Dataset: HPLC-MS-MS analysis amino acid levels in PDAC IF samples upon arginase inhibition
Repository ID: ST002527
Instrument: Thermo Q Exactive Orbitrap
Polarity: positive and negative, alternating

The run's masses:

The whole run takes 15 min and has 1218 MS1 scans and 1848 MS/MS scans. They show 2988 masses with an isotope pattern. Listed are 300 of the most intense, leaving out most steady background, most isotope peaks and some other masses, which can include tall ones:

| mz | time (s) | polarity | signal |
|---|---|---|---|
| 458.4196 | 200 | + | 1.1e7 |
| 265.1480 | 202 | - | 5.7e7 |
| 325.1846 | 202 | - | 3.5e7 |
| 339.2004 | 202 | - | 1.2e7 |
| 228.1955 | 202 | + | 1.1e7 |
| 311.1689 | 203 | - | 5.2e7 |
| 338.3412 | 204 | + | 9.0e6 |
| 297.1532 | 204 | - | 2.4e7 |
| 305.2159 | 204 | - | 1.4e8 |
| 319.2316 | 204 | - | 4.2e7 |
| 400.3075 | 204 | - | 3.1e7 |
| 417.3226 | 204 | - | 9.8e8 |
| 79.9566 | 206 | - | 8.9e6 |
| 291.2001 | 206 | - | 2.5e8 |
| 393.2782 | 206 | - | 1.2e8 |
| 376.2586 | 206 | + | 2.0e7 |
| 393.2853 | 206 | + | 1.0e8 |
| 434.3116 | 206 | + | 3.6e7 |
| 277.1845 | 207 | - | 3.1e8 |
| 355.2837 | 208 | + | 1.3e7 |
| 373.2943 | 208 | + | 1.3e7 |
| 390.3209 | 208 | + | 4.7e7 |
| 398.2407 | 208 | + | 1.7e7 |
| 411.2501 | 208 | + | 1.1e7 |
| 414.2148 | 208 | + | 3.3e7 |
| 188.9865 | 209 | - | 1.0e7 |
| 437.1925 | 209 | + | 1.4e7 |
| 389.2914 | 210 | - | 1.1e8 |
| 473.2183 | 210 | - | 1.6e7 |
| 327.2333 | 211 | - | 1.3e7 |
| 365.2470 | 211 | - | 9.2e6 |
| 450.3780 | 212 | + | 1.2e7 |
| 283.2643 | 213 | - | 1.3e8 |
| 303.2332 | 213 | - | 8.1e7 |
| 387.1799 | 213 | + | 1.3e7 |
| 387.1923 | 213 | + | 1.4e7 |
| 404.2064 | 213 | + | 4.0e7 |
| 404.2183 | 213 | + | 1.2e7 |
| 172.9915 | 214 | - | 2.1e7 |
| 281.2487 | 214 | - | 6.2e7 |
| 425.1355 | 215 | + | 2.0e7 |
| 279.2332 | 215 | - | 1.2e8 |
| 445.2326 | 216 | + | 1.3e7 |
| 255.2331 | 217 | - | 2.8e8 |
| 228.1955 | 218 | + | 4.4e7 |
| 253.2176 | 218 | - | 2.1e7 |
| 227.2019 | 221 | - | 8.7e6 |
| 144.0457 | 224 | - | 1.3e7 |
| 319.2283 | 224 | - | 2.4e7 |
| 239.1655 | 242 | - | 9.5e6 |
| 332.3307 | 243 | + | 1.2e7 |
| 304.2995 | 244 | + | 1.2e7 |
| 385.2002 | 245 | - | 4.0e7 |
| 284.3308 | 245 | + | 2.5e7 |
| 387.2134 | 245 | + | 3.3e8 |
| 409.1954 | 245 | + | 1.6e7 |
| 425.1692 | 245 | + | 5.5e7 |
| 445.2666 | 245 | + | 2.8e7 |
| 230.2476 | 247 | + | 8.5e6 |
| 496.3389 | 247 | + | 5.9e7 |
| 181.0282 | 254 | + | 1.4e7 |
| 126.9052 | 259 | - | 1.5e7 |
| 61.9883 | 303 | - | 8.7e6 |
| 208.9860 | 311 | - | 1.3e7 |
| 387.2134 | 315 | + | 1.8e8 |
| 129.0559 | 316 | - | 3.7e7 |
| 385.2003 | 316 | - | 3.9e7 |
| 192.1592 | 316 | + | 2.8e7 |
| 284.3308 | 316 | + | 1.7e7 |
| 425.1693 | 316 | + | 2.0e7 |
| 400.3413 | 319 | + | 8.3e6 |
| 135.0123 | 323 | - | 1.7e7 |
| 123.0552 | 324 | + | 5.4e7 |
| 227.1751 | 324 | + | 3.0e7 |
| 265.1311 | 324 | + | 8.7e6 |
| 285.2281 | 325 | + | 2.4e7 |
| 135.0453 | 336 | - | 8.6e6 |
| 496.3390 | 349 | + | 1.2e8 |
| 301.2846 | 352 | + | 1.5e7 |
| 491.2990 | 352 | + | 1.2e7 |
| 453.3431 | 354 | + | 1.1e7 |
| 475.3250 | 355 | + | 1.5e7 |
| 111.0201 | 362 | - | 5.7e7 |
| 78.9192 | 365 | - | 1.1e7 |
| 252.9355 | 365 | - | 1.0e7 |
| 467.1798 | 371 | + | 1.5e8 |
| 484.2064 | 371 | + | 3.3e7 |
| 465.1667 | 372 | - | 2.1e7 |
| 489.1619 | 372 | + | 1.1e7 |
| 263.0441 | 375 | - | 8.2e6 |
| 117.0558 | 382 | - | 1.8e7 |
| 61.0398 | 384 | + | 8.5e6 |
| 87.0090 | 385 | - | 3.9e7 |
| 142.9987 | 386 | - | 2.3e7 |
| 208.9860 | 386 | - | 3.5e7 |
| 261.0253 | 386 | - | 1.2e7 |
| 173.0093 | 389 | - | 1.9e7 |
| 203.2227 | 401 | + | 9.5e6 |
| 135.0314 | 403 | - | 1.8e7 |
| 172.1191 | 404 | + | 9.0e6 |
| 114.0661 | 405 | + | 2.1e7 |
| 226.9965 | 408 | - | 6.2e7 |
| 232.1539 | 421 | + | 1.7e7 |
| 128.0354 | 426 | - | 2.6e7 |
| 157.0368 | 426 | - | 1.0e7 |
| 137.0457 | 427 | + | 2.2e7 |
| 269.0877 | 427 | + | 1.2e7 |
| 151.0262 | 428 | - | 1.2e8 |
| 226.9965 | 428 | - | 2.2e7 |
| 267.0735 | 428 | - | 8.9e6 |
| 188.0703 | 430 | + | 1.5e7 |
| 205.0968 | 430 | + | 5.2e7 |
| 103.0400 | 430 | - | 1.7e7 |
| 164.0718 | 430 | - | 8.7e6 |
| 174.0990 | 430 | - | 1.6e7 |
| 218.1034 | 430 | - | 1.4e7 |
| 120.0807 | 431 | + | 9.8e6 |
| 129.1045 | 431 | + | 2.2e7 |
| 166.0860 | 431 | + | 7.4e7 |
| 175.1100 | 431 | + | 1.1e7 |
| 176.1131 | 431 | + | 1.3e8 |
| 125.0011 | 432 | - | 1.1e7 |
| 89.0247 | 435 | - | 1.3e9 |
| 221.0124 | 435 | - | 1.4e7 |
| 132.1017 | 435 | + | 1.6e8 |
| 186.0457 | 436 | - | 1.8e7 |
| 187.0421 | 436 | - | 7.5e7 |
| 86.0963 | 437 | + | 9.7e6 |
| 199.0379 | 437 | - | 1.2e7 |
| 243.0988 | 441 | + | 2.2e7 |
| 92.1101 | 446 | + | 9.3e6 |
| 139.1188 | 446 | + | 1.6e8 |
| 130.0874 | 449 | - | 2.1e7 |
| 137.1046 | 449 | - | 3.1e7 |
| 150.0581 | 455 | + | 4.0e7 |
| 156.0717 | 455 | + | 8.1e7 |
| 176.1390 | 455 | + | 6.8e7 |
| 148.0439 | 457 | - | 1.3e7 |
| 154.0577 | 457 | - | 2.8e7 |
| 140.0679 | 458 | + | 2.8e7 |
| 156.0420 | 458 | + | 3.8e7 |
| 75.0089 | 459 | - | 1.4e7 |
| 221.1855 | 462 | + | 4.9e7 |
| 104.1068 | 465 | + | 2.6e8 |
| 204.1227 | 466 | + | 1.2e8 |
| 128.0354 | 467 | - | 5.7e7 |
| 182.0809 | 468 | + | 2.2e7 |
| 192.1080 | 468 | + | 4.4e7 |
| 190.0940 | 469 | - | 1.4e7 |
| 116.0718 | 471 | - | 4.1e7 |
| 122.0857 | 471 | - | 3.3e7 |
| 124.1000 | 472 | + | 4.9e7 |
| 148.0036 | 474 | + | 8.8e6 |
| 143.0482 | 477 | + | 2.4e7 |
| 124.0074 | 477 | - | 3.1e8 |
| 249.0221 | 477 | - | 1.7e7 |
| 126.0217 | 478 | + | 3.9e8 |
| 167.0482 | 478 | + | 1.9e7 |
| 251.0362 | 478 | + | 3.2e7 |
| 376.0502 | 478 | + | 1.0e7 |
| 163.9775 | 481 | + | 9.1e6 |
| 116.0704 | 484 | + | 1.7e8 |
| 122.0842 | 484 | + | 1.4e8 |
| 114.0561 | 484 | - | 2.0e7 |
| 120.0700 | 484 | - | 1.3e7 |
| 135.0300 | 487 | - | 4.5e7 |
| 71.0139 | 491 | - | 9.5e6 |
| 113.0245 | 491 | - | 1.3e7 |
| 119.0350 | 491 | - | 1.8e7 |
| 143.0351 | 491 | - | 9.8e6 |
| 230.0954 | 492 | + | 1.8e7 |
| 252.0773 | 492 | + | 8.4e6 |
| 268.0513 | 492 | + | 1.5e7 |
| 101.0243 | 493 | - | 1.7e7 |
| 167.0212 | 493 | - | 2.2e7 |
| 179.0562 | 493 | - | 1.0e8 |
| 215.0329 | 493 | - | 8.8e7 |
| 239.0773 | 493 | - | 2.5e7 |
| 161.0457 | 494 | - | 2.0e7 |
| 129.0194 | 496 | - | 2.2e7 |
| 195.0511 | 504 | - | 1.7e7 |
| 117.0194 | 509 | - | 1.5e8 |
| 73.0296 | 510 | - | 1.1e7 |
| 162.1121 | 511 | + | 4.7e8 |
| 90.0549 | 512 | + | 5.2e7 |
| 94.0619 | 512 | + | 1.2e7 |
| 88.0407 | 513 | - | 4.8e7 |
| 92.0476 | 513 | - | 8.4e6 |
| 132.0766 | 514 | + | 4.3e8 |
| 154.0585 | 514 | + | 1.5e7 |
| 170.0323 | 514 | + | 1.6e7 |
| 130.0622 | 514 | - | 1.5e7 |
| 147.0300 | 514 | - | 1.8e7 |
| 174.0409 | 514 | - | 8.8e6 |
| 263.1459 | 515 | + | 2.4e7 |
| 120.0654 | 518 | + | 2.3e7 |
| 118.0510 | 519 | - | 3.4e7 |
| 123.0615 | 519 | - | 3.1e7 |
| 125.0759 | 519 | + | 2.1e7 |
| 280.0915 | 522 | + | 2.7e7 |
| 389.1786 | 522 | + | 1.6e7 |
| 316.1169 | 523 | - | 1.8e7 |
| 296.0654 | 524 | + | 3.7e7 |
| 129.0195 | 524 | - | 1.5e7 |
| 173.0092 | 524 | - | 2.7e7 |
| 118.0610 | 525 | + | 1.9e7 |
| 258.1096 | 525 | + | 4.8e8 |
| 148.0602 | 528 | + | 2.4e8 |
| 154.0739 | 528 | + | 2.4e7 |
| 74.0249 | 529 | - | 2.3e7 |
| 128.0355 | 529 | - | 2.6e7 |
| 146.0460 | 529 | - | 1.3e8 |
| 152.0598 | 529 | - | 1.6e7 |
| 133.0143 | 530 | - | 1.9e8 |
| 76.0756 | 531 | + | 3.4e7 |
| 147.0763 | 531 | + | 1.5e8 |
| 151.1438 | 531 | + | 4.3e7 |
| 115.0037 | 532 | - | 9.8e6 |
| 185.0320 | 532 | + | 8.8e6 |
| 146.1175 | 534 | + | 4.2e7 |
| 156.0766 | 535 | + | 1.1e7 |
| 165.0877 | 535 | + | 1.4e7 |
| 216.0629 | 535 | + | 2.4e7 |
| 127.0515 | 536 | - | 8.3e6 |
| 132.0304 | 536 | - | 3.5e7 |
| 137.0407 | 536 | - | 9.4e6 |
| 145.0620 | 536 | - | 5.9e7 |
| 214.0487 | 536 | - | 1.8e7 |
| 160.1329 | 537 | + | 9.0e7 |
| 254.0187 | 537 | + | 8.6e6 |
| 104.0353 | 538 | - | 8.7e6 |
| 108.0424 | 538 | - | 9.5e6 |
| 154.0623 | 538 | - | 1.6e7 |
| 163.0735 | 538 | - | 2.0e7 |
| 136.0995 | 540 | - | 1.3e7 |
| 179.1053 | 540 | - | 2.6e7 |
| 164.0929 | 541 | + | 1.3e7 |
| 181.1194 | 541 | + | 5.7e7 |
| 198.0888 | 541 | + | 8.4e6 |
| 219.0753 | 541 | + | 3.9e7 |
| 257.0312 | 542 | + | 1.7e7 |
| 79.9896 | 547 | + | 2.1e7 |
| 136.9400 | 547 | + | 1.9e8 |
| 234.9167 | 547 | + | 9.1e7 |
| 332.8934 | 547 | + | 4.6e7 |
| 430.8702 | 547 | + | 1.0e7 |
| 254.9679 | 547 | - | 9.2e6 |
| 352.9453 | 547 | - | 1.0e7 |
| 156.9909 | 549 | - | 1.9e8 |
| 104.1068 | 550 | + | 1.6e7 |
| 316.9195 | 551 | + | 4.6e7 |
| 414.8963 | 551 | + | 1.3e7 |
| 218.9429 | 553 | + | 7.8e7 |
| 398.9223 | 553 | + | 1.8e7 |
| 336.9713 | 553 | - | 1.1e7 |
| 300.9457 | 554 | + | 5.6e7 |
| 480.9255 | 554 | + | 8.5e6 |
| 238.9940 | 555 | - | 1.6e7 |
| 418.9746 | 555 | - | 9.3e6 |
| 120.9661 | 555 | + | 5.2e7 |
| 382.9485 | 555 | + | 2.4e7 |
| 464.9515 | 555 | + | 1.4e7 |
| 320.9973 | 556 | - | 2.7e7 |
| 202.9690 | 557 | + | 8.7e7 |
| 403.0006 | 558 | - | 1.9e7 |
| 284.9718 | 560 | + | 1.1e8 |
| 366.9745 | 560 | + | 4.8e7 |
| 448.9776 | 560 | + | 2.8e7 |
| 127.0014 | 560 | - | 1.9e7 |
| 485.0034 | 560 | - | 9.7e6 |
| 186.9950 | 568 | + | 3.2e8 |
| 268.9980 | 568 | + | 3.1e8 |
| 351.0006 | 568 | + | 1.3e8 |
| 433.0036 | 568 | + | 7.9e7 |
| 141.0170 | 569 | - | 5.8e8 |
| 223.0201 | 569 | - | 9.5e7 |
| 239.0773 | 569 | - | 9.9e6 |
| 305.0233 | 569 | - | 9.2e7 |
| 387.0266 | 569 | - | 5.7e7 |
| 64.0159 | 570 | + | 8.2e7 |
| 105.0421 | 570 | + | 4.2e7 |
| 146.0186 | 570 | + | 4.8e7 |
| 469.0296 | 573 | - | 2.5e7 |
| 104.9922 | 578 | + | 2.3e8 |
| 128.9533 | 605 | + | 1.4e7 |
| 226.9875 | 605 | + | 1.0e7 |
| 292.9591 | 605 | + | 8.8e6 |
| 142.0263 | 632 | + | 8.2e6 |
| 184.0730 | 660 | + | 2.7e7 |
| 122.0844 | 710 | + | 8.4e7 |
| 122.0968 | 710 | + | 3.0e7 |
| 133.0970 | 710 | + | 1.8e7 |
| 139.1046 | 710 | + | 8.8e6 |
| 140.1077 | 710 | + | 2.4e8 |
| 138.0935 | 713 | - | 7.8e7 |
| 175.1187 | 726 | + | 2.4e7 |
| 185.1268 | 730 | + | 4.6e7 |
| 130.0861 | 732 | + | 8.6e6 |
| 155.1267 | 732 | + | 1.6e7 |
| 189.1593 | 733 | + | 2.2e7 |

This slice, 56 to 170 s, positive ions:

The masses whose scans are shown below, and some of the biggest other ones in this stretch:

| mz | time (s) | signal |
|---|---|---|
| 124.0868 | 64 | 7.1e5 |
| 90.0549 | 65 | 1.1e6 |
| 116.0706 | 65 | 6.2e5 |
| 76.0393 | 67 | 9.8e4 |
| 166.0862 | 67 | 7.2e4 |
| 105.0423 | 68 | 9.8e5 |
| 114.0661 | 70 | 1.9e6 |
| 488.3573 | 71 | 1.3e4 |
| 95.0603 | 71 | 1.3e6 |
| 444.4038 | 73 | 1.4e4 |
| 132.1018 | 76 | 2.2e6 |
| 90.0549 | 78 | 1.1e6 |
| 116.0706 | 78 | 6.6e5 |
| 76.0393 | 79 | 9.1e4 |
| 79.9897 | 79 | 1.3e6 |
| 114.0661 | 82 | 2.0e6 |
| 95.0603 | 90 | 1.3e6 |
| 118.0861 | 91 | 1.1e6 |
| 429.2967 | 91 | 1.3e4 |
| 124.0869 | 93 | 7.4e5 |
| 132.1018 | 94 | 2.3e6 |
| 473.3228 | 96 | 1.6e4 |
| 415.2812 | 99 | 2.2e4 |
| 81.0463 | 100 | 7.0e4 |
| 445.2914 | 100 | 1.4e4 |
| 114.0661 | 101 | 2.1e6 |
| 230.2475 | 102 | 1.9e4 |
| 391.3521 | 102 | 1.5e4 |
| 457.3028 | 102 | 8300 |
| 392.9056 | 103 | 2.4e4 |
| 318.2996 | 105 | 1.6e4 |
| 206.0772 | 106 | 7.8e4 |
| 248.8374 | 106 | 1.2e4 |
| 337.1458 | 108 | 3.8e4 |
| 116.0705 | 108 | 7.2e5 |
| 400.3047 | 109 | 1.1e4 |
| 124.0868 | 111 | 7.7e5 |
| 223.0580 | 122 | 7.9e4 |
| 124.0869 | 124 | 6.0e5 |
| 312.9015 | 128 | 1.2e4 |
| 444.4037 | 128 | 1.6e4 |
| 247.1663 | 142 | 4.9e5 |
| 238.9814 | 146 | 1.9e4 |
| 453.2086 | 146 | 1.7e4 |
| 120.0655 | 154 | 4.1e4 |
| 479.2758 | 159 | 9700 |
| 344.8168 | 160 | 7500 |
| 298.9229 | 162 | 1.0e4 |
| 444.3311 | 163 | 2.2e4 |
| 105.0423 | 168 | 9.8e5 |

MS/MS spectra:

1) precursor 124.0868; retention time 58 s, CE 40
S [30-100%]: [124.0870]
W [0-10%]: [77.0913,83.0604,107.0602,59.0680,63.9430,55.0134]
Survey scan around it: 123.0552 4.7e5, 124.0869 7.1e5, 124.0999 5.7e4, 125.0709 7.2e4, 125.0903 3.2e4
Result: Composition C6H10N3+; not identified further.

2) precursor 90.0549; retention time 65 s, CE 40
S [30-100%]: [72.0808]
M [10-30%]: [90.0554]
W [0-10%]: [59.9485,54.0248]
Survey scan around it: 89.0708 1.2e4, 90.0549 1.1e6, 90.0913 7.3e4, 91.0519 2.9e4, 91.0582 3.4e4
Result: Tentative composition C3H8NO2+. Some main peaks are unassigned, so the spectrum may be mixed.

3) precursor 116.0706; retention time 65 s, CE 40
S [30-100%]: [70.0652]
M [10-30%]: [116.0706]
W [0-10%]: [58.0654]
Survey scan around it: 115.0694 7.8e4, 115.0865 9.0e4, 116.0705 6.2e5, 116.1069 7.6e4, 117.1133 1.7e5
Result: Ion C5H10NO2+, likely [M+H]+ of C5H9NO2; structure open. Class: Carboxylic acids and derivatives.
Peak assignments:
- 58.0654 C3H8N+ (loss of C2H2O2)
- 70.0652 C4H8N+ (loss of CH2O2)
- 116.0706 C5H10NO2+ (precursor)
Chance of each structure for C5H9NO2 [M+H]+:
- Proline, O=C(O)C1CCCN1: 34%
- Allylglycine, C=CCC(N)C(=O)O: 3%
- something else: 63%

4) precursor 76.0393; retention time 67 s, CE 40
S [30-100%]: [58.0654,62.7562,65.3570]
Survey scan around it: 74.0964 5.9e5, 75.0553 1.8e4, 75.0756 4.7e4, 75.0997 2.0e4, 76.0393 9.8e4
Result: Tentative composition C2H6NO2+. A better scan would help confirm this. Some main peaks are unassigned, so the spectrum may be mixed.

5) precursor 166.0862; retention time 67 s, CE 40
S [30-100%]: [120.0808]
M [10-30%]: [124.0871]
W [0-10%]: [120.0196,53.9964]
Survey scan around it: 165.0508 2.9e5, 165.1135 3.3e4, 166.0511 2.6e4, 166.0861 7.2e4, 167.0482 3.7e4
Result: Ion C9H12NO2+, likely [M+H]+ of C9H11NO2; structure open.
Peak assignments:
- 120.0808 C8H10N+ (loss of CH2O2)
Chance of each structure for C9H11NO2 [M+H]+:
- Phenylalanine, NC(Cc1ccccc1)C(=O)O: 27%
- something else: 73%

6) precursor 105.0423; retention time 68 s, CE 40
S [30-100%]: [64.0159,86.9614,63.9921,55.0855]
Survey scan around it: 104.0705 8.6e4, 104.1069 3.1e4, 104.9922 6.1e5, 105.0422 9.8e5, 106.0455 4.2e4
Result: Tentative composition C4H6N2Na+. Some main peaks are unassigned, so the spectrum may be mixed.

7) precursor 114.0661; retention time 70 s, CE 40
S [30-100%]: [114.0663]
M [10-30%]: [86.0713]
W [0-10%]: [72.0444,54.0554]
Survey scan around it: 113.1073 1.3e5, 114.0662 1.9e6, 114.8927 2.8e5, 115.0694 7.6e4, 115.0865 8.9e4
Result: Ion C4H8N3O+, likely [M+H]+ of C4H7N3O; structure open.
Peak assignments:
- 72.0444 C3H6NO+ (loss of CH2N2)
- 86.0713 C3H8N3+ (loss of CO)
- 114.0663 C4H8N3O+ (precursor)
Chance of each structure for C4H7N3O [M+H]+:
- Creatinine, CN1CC(=O)NC1=N: 27%
- something else: 73%

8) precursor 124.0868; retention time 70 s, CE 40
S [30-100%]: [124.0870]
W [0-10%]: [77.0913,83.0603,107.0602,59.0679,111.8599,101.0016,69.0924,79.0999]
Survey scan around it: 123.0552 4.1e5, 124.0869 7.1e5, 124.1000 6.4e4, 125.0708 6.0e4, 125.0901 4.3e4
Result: Composition C6H10N3+; not identified further.

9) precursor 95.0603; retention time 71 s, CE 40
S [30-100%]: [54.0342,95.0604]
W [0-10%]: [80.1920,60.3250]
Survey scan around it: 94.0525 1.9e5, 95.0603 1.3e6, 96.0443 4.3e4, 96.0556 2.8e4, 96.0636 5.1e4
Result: Composition C5H7N2+; not identified further. A better scan would help confirm this.
Peak assignments:
- 54.0342 C3H4N+ (loss of C2H3N)
- 95.0604 C5H7N2+ (precursor)

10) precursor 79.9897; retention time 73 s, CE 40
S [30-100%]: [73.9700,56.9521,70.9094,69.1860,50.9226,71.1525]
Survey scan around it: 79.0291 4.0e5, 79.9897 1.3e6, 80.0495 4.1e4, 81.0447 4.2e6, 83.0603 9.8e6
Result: Reads as inorganic or metal-containing ion.

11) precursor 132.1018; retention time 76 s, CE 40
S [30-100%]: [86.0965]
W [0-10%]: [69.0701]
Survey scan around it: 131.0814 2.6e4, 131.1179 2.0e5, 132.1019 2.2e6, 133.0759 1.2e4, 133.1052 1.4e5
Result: Tentatively Isoleucine, CCC(C)C(N)C(=O)O or a related isomer (C6H13NO2, [M+H]+). Class: Carboxylic acids and derivatives.
Peak assignments:
- 69.0701 C5H9+ (loss of CH5NO2)
- 86.0965 C5H12N+ (loss of CH2O2)
Chance of each structure for C6H13NO2 [M+H]+:
- Isoleucine, CCC(C)C(N)C(=O)O: 32%
- Leucine, CC(C)CC(N)C(=O)O: 9%
- Norleucine, CCCCC(N)C(=O)O: 3%
- something else: 56%

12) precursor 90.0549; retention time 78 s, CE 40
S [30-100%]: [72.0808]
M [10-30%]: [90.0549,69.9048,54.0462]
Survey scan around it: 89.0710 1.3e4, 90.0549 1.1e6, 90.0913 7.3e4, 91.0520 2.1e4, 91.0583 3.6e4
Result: Tentative composition C3H8NO2+. Some main peaks are unassigned, so the spectrum may be mixed.

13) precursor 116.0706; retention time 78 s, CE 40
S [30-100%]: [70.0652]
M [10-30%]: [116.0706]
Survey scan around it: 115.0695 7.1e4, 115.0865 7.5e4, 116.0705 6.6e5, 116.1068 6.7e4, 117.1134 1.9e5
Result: Ion C5H10NO2+, likely [M+H]+ of C5H9NO2; structure open. Class: Carboxylic acids and derivatives.
Peak assignments:
- 70.0652 C4H8N+ (loss of CH2O2)
- 116.0706 C5H10NO2+ (precursor)
Chance of each structure for C5H9NO2 [M+H]+:
- Proline, O=C(O)C1CCCN1: 34%
- something else: 66%

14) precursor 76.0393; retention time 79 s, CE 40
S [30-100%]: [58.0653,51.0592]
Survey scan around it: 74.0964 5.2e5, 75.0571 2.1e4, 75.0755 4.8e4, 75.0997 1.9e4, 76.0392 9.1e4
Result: Tentative composition C2H6NO2+. A better scan would help confirm this. Some main peaks are unassigned, so the spectrum may be mixed.

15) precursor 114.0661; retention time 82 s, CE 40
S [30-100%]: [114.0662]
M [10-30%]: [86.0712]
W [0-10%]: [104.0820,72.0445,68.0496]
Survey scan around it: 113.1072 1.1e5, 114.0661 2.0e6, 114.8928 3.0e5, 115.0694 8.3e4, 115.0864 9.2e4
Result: [M+H]+ of C4H7N3O, probably Creatinine, CN1CC(=O)NC1=N.
Peak assignments:
- 72.0445 C3H6NO+ (loss of CH2N2)
- 86.0712 C3H8N3+ (loss of CO)
- 114.0662 C4H8N3O+ (precursor)
Chance of each structure:
- Creatinine, CN1CC(=O)NC1=N as [M+H]+: 71%
- Creatine, CN(CC(=O)O)C(=N)N as [M+H-H2O]+: 5%
- something else: 24%

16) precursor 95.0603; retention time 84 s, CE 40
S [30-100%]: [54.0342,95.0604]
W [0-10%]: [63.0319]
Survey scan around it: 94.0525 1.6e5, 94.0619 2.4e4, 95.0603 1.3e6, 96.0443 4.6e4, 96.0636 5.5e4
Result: Composition C5H7N2+; not identified further. A better scan would help confirm this.
Peak assignments:
- 54.0342 C3H4N+ (loss of C2H3N)
- 95.0604 C5H7N2+ (precursor)

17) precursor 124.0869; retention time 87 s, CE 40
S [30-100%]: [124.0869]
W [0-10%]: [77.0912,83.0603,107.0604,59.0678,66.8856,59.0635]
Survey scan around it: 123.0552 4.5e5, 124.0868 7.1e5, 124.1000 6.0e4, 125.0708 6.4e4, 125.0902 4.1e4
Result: Composition C6H10N3+; not identified further.

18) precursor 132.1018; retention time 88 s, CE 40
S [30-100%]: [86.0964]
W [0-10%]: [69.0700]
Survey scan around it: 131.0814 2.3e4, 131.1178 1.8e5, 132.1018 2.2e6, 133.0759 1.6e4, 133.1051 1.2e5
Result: Ion C6H14NO2+, likely [M+H]+ of C6H13NO2; structure open. Class: Carboxylic acids and derivatives.
Peak assignments:
- 69.0700 C5H9+ (loss of CH5NO2)
- 86.0964 C5H12N+ (loss of CH2O2)
Chance of each structure for C6H13NO2 [M+H]+:
- Leucine, CC(C)CC(N)C(=O)O: 34%
- Isoleucine, CCC(C)C(N)C(=O)O: 8%
- Norleucine, CCCCC(N)C(=O)O: 4%
- something else: 54%

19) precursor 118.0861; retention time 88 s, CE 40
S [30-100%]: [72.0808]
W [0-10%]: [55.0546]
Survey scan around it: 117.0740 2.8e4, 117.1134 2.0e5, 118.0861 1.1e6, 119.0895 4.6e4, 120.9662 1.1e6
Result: Composition C5H12NO2+; not identified further. Class: Carboxylic acids and derivatives.
Peak assignments:
- 55.0546 C4H7+ (loss of CH5NO2)
- 72.0808 C4H10N+ (loss of CH2O2)

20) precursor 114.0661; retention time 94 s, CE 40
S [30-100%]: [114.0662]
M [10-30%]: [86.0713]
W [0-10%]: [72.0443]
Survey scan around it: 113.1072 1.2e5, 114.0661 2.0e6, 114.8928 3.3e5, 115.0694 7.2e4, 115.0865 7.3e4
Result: [M+H]+ of C4H7N3O, probably Creatinine, CN1CC(=O)NC1=N.
Peak assignments:
- 72.0443 C3H6NO+ (loss of CH2N2)
- 86.0713 C3H8N3+ (loss of CO)
- 114.0662 C4H8N3O+ (precursor)
Chance of each structure:
- Creatinine, CN1CC(=O)NC1=N as [M+H]+: 71%
- Creatine, CN(CC(=O)O)C(=N)N as [M+H-H2O]+: 5%
- something else: 24%

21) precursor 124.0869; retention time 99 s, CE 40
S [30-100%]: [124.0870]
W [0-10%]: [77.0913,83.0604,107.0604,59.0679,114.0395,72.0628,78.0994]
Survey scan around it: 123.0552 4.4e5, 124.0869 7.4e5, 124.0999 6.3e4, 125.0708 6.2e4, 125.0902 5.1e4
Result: Composition C6H10N3+; not identified further.

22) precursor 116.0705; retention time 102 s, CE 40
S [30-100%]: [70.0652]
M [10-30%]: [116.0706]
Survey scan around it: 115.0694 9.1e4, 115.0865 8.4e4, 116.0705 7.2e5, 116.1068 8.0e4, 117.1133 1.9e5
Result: Tentatively Proline, O=C(O)C1CCCN1 (C5H9NO2, [M+H]+). Class: Carboxylic acids and derivatives.
Peak assignments:
- 70.0652 C4H8N+ (loss of CH2O2)
- 116.0706 C5H10NO2+ (precursor)
Chance of each structure for C5H9NO2 [M+H]+:
- Proline, O=C(O)C1CCCN1: 59%
- something else: 41%

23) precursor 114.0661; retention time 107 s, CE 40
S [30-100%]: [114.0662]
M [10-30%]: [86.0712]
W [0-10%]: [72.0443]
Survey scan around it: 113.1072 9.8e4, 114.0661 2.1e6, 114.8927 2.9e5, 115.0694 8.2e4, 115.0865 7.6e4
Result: [M+H]+ of C4H7N3O, probably Creatinine, CN1CC(=O)NC1=N.
Peak assignments:
- 72.0443 C3H6NO+ (loss of CH2N2)
- 86.0712 C3H8N3+ (loss of CO)
- 114.0662 C4H8N3O+ (precursor)
Chance of each structure:
- Creatinine, CN1CC(=O)NC1=N as [M+H]+: 71%
- Creatine, CN(CC(=O)O)C(=N)N as [M+H-H2O]+: 5%
- something else: 24%

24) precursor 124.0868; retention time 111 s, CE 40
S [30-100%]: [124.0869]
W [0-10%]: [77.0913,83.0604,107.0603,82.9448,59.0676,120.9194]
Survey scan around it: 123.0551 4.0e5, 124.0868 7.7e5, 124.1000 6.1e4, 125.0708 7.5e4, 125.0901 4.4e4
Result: Composition C6H10N3+; not identified further.

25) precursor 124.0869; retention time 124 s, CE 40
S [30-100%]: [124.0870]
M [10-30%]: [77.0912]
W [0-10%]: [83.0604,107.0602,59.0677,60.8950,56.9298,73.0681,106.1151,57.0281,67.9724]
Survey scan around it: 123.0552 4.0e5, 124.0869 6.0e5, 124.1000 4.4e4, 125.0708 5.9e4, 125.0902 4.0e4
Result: Composition C6H10N3+; not identified further.

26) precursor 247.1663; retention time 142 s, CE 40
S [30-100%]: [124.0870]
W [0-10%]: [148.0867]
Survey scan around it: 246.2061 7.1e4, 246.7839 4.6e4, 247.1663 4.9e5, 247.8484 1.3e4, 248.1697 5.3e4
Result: Tentative composition C12H19N6+.
Peak assignments:
- 124.0870 C6H10N3+
- 148.0867 C8H10N3+ (loss of C4H9N3)

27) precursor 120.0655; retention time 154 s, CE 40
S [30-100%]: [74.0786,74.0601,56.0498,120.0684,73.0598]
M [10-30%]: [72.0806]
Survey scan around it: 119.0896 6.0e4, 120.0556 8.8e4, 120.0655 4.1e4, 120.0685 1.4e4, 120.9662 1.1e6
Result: Neutral losses: CH2O2 to 74.0601, CH2O2 + H2O to 56.0498. Low-mass fragments fit 74.0601 C3H8NO+, 72.0806 C4H10N+, 56.0498 C3H6N+. The spectrum may be mixed.

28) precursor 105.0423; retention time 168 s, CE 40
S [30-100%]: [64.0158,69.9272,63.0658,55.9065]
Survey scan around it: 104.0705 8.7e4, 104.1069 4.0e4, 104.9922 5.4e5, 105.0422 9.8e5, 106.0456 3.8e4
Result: Tentative composition C4H6N2Na+. Some main peaks are unassigned, so the spectrum may be mixed.

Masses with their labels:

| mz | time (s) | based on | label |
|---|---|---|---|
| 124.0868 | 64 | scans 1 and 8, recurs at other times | probably C6H10N3+ (perhaps background, or a peak's tail) |
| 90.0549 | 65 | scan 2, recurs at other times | tentatively C3H8NO2+ (the spectrum may be mixed) (perhaps background, or a peak's tail) |
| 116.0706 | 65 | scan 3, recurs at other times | probably C5H9NO2 [M+H]+ (perhaps background, or a peak's tail) |
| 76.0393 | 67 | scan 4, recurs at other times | tentatively C2H6NO2+ (the spectrum may be mixed) (perhaps background, or a peak's tail) |
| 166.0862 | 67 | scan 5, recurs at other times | probably C9H11NO2 [M+H]+ (perhaps background, or a peak's tail) |
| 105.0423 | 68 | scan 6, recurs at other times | tentatively C4H6N2Na+ (the spectrum may be mixed) (perhaps background, or a peak's tail) |
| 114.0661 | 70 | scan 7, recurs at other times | probably C4H7N3O [M+H]+ (perhaps background, or a peak's tail) |
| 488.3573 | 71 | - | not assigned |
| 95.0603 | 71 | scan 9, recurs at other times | probably C5H7N2+ (perhaps background, or a peak's tail) |
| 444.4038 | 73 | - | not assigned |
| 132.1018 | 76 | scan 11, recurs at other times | tentatively Isoleucine or an isomer, C6H13NO2 [M+H]+ (perhaps background, or a peak's tail) |
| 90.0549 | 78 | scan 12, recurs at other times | tentatively C3H8NO2+ (the spectrum may be mixed) (perhaps background, or a peak's tail) |
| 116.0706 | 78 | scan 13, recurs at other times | probably C5H9NO2 [M+H]+ (perhaps background, or a peak's tail) |
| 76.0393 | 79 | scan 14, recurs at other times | tentatively C2H6NO2+ (the spectrum may be mixed) (perhaps background, or a peak's tail) |
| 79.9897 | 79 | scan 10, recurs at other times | probably an inorganic or metal-containing ion (perhaps background, or a peak's tail) |
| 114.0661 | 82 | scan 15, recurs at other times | likely Creatinine, C4H7N3O [M+H]+ (perhaps background, or a peak's tail) |
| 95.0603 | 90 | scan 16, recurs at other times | probably C5H7N2+ (perhaps background, or a peak's tail) |
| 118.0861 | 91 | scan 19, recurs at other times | C5H12NO2+ (perhaps background, or a peak's tail) |
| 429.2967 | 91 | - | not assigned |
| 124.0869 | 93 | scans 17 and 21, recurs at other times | probably C6H10N3+ (perhaps background, or a peak's tail) |
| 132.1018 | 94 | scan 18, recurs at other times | probably C6H13NO2 [M+H]+ (perhaps background, or a peak's tail) |
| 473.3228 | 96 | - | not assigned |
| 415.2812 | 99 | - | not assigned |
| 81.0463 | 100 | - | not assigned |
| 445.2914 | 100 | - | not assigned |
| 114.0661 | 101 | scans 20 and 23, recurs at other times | likely Creatinine, C4H7N3O [M+H]+ (perhaps background, or a peak's tail) |
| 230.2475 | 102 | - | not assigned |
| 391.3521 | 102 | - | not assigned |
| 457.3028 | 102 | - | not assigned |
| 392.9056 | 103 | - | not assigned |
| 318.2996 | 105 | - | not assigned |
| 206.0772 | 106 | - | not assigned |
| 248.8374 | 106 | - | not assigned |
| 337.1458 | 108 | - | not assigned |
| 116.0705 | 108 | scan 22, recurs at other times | tentatively Proline, C5H9NO2 [M+H]+ (perhaps background, or a peak's tail) |
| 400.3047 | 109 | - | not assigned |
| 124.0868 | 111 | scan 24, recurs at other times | probably C6H10N3+ (perhaps background, or a peak's tail) |
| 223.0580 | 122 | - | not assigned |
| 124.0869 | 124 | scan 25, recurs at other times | probably C6H10N3+ (perhaps background, or a peak's tail) |
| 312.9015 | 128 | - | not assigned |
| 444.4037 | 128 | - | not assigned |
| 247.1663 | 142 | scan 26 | tentatively C12H19N6+ |
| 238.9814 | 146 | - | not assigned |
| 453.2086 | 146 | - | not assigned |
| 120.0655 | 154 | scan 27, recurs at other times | not assigned (perhaps background, or a peak's tail) |
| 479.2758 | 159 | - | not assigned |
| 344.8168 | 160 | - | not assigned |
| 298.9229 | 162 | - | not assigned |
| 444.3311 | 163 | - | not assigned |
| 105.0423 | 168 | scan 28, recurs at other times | tentatively C4H6N2Na+ (the spectrum may be mixed) (perhaps background, or a peak's tail) |